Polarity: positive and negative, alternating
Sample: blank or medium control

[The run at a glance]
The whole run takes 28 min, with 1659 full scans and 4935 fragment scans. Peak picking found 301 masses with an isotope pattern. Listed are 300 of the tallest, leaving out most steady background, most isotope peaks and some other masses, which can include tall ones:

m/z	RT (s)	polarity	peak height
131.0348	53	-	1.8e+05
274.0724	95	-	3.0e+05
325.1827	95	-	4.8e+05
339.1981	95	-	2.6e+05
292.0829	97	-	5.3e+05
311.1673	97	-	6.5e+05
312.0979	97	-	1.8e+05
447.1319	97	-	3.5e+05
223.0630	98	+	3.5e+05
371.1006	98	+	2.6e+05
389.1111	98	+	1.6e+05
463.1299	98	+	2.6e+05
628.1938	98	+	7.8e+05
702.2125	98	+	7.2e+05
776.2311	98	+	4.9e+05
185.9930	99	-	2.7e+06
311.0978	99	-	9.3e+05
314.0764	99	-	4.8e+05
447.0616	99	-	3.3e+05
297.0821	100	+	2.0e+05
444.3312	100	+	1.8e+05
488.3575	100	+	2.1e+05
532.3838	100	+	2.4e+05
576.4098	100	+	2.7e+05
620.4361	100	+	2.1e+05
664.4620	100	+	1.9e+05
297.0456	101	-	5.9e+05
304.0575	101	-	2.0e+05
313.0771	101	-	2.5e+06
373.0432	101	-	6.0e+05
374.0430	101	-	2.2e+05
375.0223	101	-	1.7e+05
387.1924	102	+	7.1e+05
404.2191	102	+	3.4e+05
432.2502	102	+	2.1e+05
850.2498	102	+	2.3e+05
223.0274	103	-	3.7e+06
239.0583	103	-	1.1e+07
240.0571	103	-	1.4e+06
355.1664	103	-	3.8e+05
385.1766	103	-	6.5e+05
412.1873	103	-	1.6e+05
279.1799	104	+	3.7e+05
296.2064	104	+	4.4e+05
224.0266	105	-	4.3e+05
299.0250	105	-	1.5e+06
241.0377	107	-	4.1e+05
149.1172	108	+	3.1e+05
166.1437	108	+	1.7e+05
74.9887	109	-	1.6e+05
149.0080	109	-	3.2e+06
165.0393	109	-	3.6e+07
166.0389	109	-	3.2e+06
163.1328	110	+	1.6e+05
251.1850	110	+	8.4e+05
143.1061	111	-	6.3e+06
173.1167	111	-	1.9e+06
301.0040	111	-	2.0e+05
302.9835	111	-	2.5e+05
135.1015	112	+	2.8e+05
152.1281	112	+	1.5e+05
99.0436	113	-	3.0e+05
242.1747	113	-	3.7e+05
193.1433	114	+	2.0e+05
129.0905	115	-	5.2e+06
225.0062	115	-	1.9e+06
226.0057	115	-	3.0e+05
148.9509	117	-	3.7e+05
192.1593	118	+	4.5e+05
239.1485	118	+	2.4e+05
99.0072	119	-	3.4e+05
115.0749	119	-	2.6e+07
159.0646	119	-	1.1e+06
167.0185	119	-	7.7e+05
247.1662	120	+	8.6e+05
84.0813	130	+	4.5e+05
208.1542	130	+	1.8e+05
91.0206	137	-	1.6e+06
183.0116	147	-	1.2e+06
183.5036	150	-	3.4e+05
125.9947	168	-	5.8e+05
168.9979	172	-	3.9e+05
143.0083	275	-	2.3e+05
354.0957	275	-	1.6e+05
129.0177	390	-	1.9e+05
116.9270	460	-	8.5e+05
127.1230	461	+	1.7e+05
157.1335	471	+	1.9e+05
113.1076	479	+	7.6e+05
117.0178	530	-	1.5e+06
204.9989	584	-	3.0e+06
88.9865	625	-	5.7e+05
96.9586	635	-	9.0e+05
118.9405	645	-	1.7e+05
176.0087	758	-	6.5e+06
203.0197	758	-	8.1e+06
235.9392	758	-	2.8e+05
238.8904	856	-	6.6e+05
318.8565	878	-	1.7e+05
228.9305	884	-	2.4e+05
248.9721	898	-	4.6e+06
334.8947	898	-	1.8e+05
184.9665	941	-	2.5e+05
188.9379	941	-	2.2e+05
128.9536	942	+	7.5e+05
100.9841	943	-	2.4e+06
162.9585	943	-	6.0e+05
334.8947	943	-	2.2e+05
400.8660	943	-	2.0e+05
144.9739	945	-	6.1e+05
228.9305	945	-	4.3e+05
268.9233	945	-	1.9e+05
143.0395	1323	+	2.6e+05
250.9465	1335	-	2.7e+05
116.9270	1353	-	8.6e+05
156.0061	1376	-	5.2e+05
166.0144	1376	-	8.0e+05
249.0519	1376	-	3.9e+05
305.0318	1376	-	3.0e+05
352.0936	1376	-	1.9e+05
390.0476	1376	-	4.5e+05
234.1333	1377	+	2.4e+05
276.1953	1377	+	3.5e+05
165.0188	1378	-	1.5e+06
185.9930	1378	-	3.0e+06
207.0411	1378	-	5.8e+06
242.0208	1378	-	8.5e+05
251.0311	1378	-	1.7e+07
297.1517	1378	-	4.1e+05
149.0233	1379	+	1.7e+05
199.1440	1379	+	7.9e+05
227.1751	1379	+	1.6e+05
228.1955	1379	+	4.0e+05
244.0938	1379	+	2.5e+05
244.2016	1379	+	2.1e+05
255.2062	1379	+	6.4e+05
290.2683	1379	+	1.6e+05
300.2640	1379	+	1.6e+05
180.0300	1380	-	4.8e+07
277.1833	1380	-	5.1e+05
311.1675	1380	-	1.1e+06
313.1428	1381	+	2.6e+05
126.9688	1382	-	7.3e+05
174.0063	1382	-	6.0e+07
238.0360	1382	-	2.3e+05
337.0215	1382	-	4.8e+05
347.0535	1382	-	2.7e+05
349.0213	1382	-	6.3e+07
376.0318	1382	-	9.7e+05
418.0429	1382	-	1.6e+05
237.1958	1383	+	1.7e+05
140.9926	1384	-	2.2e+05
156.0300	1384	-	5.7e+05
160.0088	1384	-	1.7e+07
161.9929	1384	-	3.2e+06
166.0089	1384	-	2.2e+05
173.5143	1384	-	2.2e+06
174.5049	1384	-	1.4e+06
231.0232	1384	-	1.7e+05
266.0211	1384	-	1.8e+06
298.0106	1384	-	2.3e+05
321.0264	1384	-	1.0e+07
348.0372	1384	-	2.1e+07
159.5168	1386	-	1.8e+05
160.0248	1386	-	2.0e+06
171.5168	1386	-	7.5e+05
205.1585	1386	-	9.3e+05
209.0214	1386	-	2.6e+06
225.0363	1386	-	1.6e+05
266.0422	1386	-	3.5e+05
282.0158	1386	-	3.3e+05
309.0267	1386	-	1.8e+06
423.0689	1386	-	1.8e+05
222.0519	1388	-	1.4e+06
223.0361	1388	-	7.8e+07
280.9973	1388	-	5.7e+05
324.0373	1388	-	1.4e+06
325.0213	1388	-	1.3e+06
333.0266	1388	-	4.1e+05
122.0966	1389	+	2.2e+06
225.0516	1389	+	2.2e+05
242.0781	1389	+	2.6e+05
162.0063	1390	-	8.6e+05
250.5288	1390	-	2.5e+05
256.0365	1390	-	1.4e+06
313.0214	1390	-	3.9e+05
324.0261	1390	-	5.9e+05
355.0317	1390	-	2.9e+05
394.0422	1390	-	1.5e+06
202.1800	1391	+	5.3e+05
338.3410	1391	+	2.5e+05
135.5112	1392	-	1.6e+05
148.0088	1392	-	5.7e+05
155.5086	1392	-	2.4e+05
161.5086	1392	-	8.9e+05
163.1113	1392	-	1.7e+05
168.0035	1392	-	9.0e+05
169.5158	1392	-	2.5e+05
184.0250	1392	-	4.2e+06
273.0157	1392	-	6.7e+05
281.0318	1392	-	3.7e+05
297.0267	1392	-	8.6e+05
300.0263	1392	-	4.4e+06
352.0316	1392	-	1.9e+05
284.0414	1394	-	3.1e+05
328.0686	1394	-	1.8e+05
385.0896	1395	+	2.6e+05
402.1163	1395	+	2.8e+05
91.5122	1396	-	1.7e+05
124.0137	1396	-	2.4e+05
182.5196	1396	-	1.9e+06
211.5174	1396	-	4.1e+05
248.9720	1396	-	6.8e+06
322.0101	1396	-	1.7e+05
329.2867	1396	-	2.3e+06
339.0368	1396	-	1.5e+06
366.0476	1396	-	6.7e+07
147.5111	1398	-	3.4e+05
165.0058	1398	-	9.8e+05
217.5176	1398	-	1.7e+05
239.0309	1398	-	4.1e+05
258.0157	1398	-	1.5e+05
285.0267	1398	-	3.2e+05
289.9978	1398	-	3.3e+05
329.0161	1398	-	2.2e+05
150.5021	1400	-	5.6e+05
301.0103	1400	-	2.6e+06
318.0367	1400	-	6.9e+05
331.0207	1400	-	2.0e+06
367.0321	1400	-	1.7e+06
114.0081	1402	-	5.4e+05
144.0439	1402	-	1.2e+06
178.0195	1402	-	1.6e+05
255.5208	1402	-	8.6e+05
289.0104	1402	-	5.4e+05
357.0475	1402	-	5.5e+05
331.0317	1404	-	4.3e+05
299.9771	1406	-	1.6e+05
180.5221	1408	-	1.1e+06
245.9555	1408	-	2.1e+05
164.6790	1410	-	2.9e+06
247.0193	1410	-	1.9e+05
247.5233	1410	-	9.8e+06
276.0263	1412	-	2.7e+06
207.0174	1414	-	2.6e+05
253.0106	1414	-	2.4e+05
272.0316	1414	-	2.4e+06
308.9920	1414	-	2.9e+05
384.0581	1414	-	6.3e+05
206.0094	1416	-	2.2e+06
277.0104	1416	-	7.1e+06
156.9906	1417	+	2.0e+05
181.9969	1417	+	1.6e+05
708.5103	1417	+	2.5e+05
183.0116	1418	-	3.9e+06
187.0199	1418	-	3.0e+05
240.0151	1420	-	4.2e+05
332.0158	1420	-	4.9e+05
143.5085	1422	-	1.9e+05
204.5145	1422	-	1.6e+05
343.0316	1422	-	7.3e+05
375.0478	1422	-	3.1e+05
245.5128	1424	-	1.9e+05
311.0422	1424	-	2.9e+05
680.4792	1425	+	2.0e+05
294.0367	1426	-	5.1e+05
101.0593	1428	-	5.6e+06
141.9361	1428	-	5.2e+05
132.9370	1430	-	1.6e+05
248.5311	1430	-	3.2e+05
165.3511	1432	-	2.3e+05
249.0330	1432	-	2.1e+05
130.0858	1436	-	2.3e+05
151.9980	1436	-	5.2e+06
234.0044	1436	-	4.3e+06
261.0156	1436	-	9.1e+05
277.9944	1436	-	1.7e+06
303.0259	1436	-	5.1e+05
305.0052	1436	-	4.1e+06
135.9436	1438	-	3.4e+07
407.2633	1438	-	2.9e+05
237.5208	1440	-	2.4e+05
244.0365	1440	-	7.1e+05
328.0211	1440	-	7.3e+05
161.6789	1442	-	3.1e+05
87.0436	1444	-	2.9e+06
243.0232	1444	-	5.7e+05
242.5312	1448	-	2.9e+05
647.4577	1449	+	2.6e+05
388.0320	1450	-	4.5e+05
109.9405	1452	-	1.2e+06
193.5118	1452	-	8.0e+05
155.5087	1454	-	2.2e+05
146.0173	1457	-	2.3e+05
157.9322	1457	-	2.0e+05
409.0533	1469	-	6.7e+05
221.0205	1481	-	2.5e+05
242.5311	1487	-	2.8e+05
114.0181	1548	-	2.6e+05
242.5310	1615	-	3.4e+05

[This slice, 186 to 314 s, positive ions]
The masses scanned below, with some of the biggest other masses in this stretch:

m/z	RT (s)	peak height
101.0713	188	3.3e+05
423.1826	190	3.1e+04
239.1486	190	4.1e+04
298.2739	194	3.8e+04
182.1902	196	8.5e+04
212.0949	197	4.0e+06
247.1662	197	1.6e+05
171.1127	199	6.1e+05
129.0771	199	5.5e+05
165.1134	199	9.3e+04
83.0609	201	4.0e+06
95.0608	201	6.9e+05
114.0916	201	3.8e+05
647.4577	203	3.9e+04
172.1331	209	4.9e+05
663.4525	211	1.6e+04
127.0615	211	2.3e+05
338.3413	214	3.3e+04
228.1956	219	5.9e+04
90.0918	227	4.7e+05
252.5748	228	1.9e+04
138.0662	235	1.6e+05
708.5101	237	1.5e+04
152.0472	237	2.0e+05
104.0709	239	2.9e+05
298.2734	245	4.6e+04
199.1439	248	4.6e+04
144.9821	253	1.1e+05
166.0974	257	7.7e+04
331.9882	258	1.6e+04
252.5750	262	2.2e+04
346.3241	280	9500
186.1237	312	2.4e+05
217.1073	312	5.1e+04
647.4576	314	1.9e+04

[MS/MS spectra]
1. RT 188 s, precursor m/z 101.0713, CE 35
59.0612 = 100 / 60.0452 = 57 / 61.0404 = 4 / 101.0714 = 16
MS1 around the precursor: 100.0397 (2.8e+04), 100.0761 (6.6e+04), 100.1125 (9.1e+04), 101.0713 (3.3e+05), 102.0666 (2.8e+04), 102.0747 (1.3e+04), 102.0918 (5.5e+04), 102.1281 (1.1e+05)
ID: Composition C4H9N2O+; not identified further. Class: Carboxylic acids and derivatives.
Annotated peaks:
- 59.0612 C2H7N2+ (loss of C2H2O)
- 60.0452 C2H6NO+ (loss of C2H3N)
- 101.0714 C4H9N2O+ (precursor)

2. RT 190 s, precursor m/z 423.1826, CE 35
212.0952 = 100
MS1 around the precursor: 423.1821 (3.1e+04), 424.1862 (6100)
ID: Ion formula probably C14H35N2O8S2+. Another ion of the same compound would help confirm this.

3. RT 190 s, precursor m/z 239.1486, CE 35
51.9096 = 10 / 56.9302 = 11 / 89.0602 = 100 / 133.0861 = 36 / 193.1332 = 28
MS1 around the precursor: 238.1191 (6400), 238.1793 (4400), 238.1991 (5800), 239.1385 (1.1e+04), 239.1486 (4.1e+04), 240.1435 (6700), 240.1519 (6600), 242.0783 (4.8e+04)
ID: [M+H]+ of C10H22O6; best candidate, uncertain: pentaethylene glycol, OCCOCCOCCOCCOCCO.
Structure candidates for C10H22O6 [M+H]+, most likely first:
- pentaethylene glycol, OCCOCCOCCOCCOCCO, p=0.59
- other, p=0.41
Annotated peaks:
- 89.0602 C4H9O2+ (loss of C6H14O4)
- 133.0861 C6H13O3+ (loss of C4H10O3)

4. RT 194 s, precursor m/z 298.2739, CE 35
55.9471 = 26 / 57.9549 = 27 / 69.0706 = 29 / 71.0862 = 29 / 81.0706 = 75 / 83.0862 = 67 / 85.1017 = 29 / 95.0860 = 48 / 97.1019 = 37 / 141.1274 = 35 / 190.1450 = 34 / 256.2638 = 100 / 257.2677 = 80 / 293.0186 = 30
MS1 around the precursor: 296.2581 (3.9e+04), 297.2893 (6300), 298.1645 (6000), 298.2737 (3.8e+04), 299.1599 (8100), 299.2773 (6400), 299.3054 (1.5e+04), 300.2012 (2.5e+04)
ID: Composition C18H36NO2+; not identified further.
Annotated peaks:
- 69.0706 C5H9+
- 71.0862 C5H11+
- 81.0706 C6H9+
- 83.0862 C6H11+
- 85.1017 C6H13+
- 95.0860 C7H11+
- 97.1019 C7H13+
- 141.1274 C9H17O+ (loss of C9H19NO)
- 256.2638 C16H34NO+ (loss of C2H2O)

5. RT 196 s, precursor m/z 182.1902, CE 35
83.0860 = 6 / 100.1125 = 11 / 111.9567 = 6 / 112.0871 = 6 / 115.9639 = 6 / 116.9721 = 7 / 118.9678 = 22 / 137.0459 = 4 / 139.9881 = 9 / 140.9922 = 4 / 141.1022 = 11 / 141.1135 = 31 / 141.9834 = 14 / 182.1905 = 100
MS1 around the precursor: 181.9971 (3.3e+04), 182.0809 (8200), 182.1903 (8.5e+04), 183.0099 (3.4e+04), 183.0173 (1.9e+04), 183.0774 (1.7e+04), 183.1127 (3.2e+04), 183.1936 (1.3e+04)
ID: Ion formula probably C12H24N+.

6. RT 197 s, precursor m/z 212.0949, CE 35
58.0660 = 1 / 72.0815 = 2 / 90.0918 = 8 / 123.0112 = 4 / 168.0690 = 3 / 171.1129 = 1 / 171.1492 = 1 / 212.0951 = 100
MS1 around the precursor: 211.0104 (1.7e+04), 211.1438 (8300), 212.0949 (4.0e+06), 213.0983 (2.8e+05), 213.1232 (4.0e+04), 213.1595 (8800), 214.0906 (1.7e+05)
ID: Composition C7H18NO4S+; not identified further. Class: Organic sulfonic acids and derivatives.
Annotated peaks:
- 58.0660 C3H8N+ (loss of C4H10O4S)
- 72.0815 C4H10N+ (loss of C3H8O4S)
- 90.0918 C4H12NO+ (loss of C3H6O3S)
- 123.0112 C3H7O3S+ (loss of C4H11NO)
- 168.0690 C5H14NO3S+ (loss of C2H4O)
- 212.0951 C7H18NO4S+ (precursor)

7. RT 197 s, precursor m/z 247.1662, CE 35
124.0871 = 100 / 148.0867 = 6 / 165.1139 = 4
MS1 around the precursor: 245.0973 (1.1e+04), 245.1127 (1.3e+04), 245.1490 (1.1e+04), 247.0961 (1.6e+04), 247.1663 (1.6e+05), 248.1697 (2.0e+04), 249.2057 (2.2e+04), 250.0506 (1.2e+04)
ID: Ion formula probably C12H19N6+.
Annotated peaks:
- 124.0871 C6H10N3+ (loss of C6H9N3)
- 148.0867 C8H10N3+ (loss of C4H9N3)
- 165.1139 C8H13N4+ (loss of C4H6N2)

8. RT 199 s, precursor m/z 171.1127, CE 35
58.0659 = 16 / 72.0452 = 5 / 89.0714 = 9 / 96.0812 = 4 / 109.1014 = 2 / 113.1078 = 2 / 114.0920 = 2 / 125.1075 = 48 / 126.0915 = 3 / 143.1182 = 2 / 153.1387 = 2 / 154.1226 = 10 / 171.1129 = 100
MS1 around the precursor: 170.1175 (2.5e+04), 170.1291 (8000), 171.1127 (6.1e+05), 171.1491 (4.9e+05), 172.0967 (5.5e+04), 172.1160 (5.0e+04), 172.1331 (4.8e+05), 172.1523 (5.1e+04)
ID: Composition C8H15N2O2+; not identified further.
Annotated peaks:
- 58.0659 C3H8N+ (loss of C5H7NO2)
- 72.0452 C3H6NO+ (loss of C5H9NO)
- 89.0714 C3H9N2O+ (loss of C5H6O)
- 96.0812 C6H10N+ (loss of C2H5NO2)
- 113.1078 C6H13N2+ (loss of C2H2O2)
- 114.0920 C6H12NO+ (loss of C2H3NO)
- 125.1075 C7H13N2+ (loss of CH2O2)
- 126.0915 C7H12NO+ (loss of CH3NO)
- 143.1182 C7H15N2O+ (loss of CO)
- 171.1129 C8H15N2O2+ (precursor)

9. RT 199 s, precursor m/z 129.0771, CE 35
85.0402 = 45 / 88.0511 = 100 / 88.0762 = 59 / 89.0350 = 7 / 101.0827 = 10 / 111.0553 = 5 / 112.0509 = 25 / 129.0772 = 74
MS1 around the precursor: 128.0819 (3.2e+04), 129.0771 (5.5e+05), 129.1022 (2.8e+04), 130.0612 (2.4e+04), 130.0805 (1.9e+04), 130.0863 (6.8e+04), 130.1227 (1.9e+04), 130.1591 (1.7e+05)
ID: Composition C4H9N4O+; not identified further. Class: Carboxylic acids and derivatives.
Annotated peaks:
- 85.0402 C3H5N2O+ (loss of CH4N2)
- 112.0509 C4H6N3O+ (loss of NH3)
- 129.0772 C4H9N4O+ (precursor)

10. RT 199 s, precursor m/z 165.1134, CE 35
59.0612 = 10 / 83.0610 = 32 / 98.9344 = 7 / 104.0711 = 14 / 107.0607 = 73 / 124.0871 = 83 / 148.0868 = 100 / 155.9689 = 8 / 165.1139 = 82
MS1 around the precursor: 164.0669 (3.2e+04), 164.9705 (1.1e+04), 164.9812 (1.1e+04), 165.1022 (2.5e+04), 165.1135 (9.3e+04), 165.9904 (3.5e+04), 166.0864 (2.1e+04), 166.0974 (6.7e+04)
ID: Composition C8H13N4+; not identified further.
Annotated peaks:
- 59.0612 C2H7N2+ (loss of C6H6N2)
- 83.0610 C4H7N2+ (loss of C4H6N2)
- 107.0607 C6H7N2+ (loss of C2H6N2)
- 124.0871 C6H10N3+ (loss of C2H3N)
- 148.0868 C8H10N3+ (loss of NH3)
- 165.1139 C8H13N4+ (precursor)

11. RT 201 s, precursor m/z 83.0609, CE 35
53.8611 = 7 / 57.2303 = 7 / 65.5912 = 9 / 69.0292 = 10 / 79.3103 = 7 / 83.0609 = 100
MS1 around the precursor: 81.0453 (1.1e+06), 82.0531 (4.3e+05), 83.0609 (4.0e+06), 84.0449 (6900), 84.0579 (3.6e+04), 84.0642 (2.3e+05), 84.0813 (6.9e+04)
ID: Composition C4H7N2+; not identified further. May be an in-source fragment.

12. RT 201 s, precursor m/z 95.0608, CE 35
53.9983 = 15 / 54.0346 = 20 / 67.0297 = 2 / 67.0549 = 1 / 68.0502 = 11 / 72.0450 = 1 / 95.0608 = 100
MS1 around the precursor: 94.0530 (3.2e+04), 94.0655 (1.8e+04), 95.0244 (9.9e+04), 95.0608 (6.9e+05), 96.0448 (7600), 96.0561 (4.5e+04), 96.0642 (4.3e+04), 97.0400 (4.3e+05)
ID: Composition C5H7N2+; not identified further.
Annotated peaks:
- 54.0346 C3H4N+ (loss of C2H3N)
- 67.0297 C3H3N2+ (loss of C2H4)
- 68.0502 C4H6N+ (loss of HCN)
- 95.0608 C5H7N2+ (precursor)

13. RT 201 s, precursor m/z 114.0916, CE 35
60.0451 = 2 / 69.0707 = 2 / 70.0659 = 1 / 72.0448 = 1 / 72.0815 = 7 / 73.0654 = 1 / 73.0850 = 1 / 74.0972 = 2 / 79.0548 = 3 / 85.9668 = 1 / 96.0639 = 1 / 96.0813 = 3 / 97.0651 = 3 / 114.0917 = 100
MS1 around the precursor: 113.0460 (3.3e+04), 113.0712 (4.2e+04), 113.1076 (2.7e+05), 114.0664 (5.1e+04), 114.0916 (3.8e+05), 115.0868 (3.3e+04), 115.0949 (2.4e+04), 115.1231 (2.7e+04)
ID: Ion C6H12NO+, likely [M+H]+ of C6H11NO; structure open.
Structure candidates for C6H11NO [M+H]+, most likely first:
- Caprolactam, OC1=NCCCCC1, p=0.30
- other, p=0.70
Annotated peaks:
- 60.0451 C2H6NO+ (loss of C4H6)
- 69.0707 C5H9+ (loss of CH3NO)
- 70.0659 C4H8N+ (loss of C2H4O)
- 72.0448 C3H6NO+ (loss of C3H6)
- 72.0815 C4H10N+ (loss of C2H2O)
- 73.0654 C4H9O+ (loss of C2H3N)
- 79.0548 C6H7+ (loss of H2O + NH3)
- 96.0813 C6H10N+ (loss of H2O)
- 97.0651 C6H9O+ (loss of NH3)
- 114.0917 C6H12NO+ (precursor)

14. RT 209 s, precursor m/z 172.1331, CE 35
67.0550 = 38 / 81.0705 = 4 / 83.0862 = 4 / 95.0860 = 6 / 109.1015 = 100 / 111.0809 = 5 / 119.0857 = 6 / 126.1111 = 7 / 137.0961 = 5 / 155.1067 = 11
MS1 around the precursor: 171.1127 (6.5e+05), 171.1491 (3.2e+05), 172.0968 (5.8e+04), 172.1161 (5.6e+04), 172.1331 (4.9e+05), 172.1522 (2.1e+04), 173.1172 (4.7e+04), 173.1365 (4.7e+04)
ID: Composition C9H18NO2+; not identified further.
Annotated peaks:
- 67.0550 C5H7+ (loss of C4H11NO2)
- 81.0705 C6H9+ (loss of C3H9NO2)
- 83.0862 C6H11+ (loss of C3H7NO2)
- 95.0860 C7H11+ (loss of C2H7NO2)
- 109.1015 C8H13+ (loss of CH5NO2)
- 111.0809 C7H11O+ (loss of C2H7NO)
- 119.0857 C9H11+ (loss of 2 H2O + NH3)
- 137.0961 C9H13O+ (loss of H2O + NH3)
- 155.1067 C9H15O2+ (loss of NH3)

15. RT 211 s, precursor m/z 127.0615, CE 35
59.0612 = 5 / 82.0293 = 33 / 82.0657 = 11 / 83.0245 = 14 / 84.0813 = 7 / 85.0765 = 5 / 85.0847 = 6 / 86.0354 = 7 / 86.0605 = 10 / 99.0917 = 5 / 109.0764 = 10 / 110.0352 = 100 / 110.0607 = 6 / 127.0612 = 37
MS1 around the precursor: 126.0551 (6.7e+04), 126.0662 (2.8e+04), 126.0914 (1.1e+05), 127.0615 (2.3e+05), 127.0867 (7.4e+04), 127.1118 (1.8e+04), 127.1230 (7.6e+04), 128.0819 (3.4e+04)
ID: Ion C4H7N4O+, likely [M+H]+ of C4H6N4O; structure open.
Structure candidates for C4H6N4O [M+H]+, most likely first:
- 5-Aminoimidazole-4-carboxamide, NC(=O)c1nc[nH]c1N, p=0.18
- other, p=0.82
Annotated peaks:
- 59.0612 C2H7N2+ (loss of C2N2O)
- 83.0245 C3H3N2O+ (loss of CH4N2)
- 110.0352 C4H4N3O+ (loss of NH3)
- 127.0612 C4H7N4O+ (precursor)

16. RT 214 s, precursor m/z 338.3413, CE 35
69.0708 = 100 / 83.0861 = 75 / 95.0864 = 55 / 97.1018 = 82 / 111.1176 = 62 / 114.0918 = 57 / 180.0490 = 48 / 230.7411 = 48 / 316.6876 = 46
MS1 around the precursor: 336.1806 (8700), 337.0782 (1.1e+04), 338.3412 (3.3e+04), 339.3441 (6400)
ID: Composition C22H44NO+; not identified further.
Annotated peaks:
- 69.0708 C5H9+
- 83.0861 C6H11+
- 95.0864 C7H11+
- 97.1018 C7H13+
- 111.1176 C8H15+
- 114.0918 C6H12NO+

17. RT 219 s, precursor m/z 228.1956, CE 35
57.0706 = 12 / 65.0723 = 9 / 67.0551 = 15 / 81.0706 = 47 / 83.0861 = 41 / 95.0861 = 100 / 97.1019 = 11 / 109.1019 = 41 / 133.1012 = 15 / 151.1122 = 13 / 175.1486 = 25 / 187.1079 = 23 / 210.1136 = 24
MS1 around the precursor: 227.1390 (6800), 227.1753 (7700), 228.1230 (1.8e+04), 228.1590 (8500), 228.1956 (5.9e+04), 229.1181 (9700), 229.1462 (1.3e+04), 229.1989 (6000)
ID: Composition C13H26NO2+; not identified further.
Annotated peaks:
- 57.0706 C4H9+ (loss of C9H17NO2)
- 67.0551 C5H7+ (loss of C8H19NO2)
- 81.0706 C6H9+ (loss of C7H17NO2)
- 83.0861 C6H11+ (loss of C7H15NO2)
- 95.0861 C7H11+ (loss of C6H15NO2)
- 97.1019 C7H13+ (loss of C6H13NO2)
- 109.1019 C8H13+ (loss of C5H13NO2)
- 133.1012 C10H13+
- 151.1122 C10H15O+
- 175.1486 C13H19+ (loss of 2 H2O + NH3)

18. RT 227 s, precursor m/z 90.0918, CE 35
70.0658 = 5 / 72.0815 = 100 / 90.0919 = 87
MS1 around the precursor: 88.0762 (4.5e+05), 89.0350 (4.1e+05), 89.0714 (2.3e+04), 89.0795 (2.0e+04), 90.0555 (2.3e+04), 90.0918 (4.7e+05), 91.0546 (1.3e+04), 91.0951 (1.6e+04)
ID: [M+H]+ of C4H11NO; a weak lead is Dimethylethanolamine, CN(C)CCO or something close to it. Class: Organonitrogen compounds.
Structure candidates for C4H11NO [M+H]+, most likely first:
- Dimethylethanolamine, CN(C)CCO, p=0.45
- other, p=0.55
Annotated peaks:
- 72.0815 C4H10N+ (loss of H2O)
- 90.0919 C4H12NO+ (precursor)

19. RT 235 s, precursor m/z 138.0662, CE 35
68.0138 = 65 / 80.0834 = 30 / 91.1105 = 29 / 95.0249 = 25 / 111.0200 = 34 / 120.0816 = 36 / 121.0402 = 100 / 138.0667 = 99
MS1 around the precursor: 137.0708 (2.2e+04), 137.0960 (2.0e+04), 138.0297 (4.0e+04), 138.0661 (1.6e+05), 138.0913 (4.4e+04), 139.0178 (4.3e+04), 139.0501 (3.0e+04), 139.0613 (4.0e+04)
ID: Ion formula probably C6H8N3O+.
Structure candidates for C6H7N3O [M+H]+, most likely first:
- isoniazid, NNC(=O)c1ccncc1, p=0.47
- Nicotinic acid hydrazide, NNC(=O)c1cccnc1, p=0.03
- other, p=0.50
Annotated peaks:
- 68.0138 C3H2NO+ (loss of C3H6N2)
- 95.0249 C4H3N2O+ (loss of C2H5N)
- 121.0402 C6H5N2O+ (loss of NH3)
- 138.0667 C6H8N3O+ (precursor)

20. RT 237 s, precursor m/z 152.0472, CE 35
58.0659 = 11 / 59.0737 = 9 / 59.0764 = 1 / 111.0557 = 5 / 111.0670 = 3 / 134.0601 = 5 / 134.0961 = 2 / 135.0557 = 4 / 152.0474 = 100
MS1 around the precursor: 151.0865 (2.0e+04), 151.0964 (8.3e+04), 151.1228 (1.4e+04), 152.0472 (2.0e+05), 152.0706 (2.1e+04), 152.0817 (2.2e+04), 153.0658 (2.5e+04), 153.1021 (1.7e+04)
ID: Composition C6H11KNO+; not identified further. Another ion of the same compound would help confirm this.

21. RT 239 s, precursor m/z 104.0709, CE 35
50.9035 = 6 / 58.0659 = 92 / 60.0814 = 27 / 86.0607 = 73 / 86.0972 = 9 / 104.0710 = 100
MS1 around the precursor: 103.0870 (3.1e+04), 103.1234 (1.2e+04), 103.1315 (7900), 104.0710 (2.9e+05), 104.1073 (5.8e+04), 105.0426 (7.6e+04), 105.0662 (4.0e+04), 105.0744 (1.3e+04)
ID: Composition C4H10NO2+; not identified further.
Annotated peaks:
- 58.0659 C3H8N+ (loss of CH2O2)
- 60.0814 C3H10N+ (loss of CO2)
- 86.0607 C4H8NO+ (loss of H2O)
- 104.0710 C4H10NO2+ (precursor)

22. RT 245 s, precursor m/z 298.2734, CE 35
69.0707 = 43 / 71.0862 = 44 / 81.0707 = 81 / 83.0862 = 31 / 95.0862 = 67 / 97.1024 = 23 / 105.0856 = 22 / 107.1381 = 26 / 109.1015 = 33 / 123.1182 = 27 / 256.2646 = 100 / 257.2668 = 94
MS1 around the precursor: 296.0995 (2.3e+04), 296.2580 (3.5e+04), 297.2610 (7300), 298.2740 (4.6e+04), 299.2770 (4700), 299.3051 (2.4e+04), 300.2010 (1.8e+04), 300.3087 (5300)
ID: Ion formula probably C18H36NO2+.
Structure candidates for C18H35NO2 [M+H]+, most likely first:
- N-acetylhexadecanamide, CCCCCCCCCCCCCCCC(=O)NC(C)=O, p=0.17
- other, p=0.83
Annotated peaks:
- 69.0707 C5H9+
- 71.0862 C5H11+
- 81.0707 C6H9+
- 83.0862 C6H11+
- 95.0862 C7H11+
- 97.1024 C7H13+
- 109.1015 C8H13+ (loss of C10H23NO2)
- 123.1182 C9H15+ (loss of C9H21NO2)
- 256.2646 C16H34NO+ (loss of C2H2O)

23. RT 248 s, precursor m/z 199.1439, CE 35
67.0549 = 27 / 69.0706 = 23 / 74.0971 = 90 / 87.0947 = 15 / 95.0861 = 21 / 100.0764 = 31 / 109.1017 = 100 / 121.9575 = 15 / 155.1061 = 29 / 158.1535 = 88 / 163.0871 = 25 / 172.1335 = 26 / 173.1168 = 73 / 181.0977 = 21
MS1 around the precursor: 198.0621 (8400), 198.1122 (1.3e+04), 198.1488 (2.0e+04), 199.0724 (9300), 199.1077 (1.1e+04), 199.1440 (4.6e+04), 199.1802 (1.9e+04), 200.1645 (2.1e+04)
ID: Composition C10H19N2O2+; not identified further.
Annotated peaks:
- 67.0549 C5H7+ (loss of C5H12N2O2)
- 69.0706 C5H9+ (loss of C5H10N2O2)
- 74.0971 C4H12N+ (loss of C6H7NO2)
- 95.0861 C7H11+ (loss of C3H8N2O2)
- 100.0764 C5H10NO+ (loss of C5H9NO)
- 109.1017 C8H13+ (loss of C2H6N2O2)
- 155.1061 C9H15O2+ (loss of CH4N2)
- 172.1335 C9H18NO2+ (loss of HCN)

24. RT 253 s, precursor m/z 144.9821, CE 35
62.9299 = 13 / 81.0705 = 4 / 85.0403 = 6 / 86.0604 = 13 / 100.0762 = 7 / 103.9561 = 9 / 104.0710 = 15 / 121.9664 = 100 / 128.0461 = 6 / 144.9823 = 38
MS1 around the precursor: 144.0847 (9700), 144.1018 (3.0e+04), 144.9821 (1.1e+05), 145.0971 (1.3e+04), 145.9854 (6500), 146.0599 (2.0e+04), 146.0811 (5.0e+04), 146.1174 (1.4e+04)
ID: Reads as inorganic or metal-containing ion.

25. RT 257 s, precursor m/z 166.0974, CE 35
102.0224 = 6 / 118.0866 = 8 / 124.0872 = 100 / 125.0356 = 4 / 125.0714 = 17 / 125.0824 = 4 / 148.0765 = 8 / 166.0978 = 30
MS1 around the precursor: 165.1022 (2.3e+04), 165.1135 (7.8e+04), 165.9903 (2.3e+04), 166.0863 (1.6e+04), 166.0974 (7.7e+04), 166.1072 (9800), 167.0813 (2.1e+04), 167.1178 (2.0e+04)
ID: Ion C8H12N3O+, likely [M+H]+ of C8H11N3O; structure open. Class: Organonitrogen compounds.
Structure candidates for C8H11N3O [M+H]+, most likely first:
- N-(2,5-dimethylpyrimidin-4-yl)acetamide, CC(=O)Nc1nc(C)ncc1C (in silico), p=0.08
- N-(2,6-dimethylpyrimidin-4-yl)acetamide, CC(=O)Nc1cc(C)nc(C)n1 (in silico), p=0.06
- N-(4,6-dimethylpyrimidin-2-yl)acetamide, CC(=O)Nc1nc(C)cc(C)n1, p=0.06
- other, p=0.80
Annotated peaks:
- 124.0872 C6H10N3+ (loss of C2H2O)
- 125.0714 C6H9N2O+ (loss of C2H3N)
- 166.0978 C8H12N3O+ (precursor)

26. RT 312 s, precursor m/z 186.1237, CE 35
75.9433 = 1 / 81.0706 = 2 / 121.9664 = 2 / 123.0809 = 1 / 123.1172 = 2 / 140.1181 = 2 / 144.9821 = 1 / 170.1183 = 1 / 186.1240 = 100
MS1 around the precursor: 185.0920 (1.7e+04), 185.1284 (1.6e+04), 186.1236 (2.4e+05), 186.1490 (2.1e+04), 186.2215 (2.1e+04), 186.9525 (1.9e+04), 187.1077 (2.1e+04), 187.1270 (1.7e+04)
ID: Composition C8H16N3O2+; not identified further. Another ion of the same compound would help confirm this.

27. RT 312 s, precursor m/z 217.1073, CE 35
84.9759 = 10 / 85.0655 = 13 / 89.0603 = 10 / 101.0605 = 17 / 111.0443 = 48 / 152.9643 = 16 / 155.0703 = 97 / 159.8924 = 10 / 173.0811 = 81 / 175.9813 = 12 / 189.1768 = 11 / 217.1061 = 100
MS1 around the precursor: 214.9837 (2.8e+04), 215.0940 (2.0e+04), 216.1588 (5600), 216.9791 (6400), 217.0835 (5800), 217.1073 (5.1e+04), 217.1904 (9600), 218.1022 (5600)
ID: Composition C10H17O5+; not identified further.
Structure candidates, most likely first:
- bis(2-hydroxyethyl) hexanedioate, O=C(CCCCC(=O)OCCO)OCCO as [M+H-H2O]+, p=0.14
- Lactone G (AA-DEG), O=C1CCCCC(=O)OCCOCCO1 as [M+H]+, p=0.14
- 6-[2-(2-hydroxyethoxy)ethoxy]-6-oxohexanoic acid, O=C(O)CCCCC(=O)OCCOCCO as [M+H-H2O]+, p=0.10
- other, p=0.62
Annotated peaks:
- 85.0655 C5H9O+ (loss of C5H8O4)
- 89.0603 C4H9O2+ (loss of C6H8O3)
- 101.0605 C5H9O2+ (loss of C5H8O3)
- 111.0443 C6H7O2+ (loss of C4H10O3)
- 155.0703 C8H11O3+ (loss of C2H6O2)
- 173.0811 C8H13O4+ (loss of C2H4O)
- 217.1061 C10H17O5+ (precursor)

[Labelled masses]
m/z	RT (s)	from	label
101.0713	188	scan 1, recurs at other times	C4H9N2O+ (perhaps background, or a peak's tail)
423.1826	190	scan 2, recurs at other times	tentatively C14H35N2O8S2+ (perhaps background, or a peak's tail)
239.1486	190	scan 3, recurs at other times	tentatively pentaethylene glycol, C10H22O6 [M+H]+, usually a lab contaminant (perhaps background, or a peak's tail)
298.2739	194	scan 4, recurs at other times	C18H36NO2+ (perhaps background, or a peak's tail)
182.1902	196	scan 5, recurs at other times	tentatively C12H24N+ (perhaps background, or a peak's tail)
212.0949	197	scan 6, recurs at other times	C7H18NO4S+ (perhaps background, or a peak's tail)
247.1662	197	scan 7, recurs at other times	tentatively C12H19N6+ (perhaps background, or a peak's tail)
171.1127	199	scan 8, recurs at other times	C8H15N2O2+ (perhaps background, or a peak's tail)
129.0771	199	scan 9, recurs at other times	C4H9N4O+ (perhaps background, or a peak's tail)
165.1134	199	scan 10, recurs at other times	C8H13N4+ (perhaps background, or a peak's tail)
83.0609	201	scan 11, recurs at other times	probably C4H7N2+ (perhaps background, or a peak's tail)
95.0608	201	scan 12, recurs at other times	C5H7N2+ (perhaps background, or a peak's tail)
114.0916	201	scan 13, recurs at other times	probably C6H11NO [M+H]+ (perhaps background, or a peak's tail)
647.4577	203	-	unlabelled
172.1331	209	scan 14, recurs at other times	C9H18NO2+ (perhaps background, or a peak's tail)
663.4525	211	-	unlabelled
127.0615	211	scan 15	probably C4H6N4O [M+H]+
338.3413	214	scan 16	C22H44NO+
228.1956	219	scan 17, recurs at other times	C13H26NO2+ (perhaps background, or a peak's tail)
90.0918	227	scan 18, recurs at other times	tentatively Dimethylethanolamine or an isomer, C4H11NO [M+H]+ (perhaps background, or a peak's tail)
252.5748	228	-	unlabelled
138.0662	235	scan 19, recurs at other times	tentatively C6H8N3O+ (perhaps background, or a peak's tail)
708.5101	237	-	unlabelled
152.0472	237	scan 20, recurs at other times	probably C6H11KNO+ (perhaps background, or a peak's tail)
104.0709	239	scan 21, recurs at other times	C4H10NO2+ (perhaps background, or a peak's tail)
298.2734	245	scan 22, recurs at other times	tentatively C18H36NO2+ (perhaps background, or a peak's tail)
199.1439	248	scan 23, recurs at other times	C10H19N2O2+ (perhaps background, or a peak's tail)
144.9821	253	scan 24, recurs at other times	probably an inorganic or metal-containing ion (perhaps background, or a peak's tail)
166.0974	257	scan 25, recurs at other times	probably C8H11N3O [M+H]+ (perhaps background, or a peak's tail)
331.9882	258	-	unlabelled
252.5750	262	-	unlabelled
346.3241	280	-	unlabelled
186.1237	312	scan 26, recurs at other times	probably C8H16N3O2+ (perhaps background, or a peak's tail)
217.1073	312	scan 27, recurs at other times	C10H17O5+ (perhaps background, or a peak's tail)
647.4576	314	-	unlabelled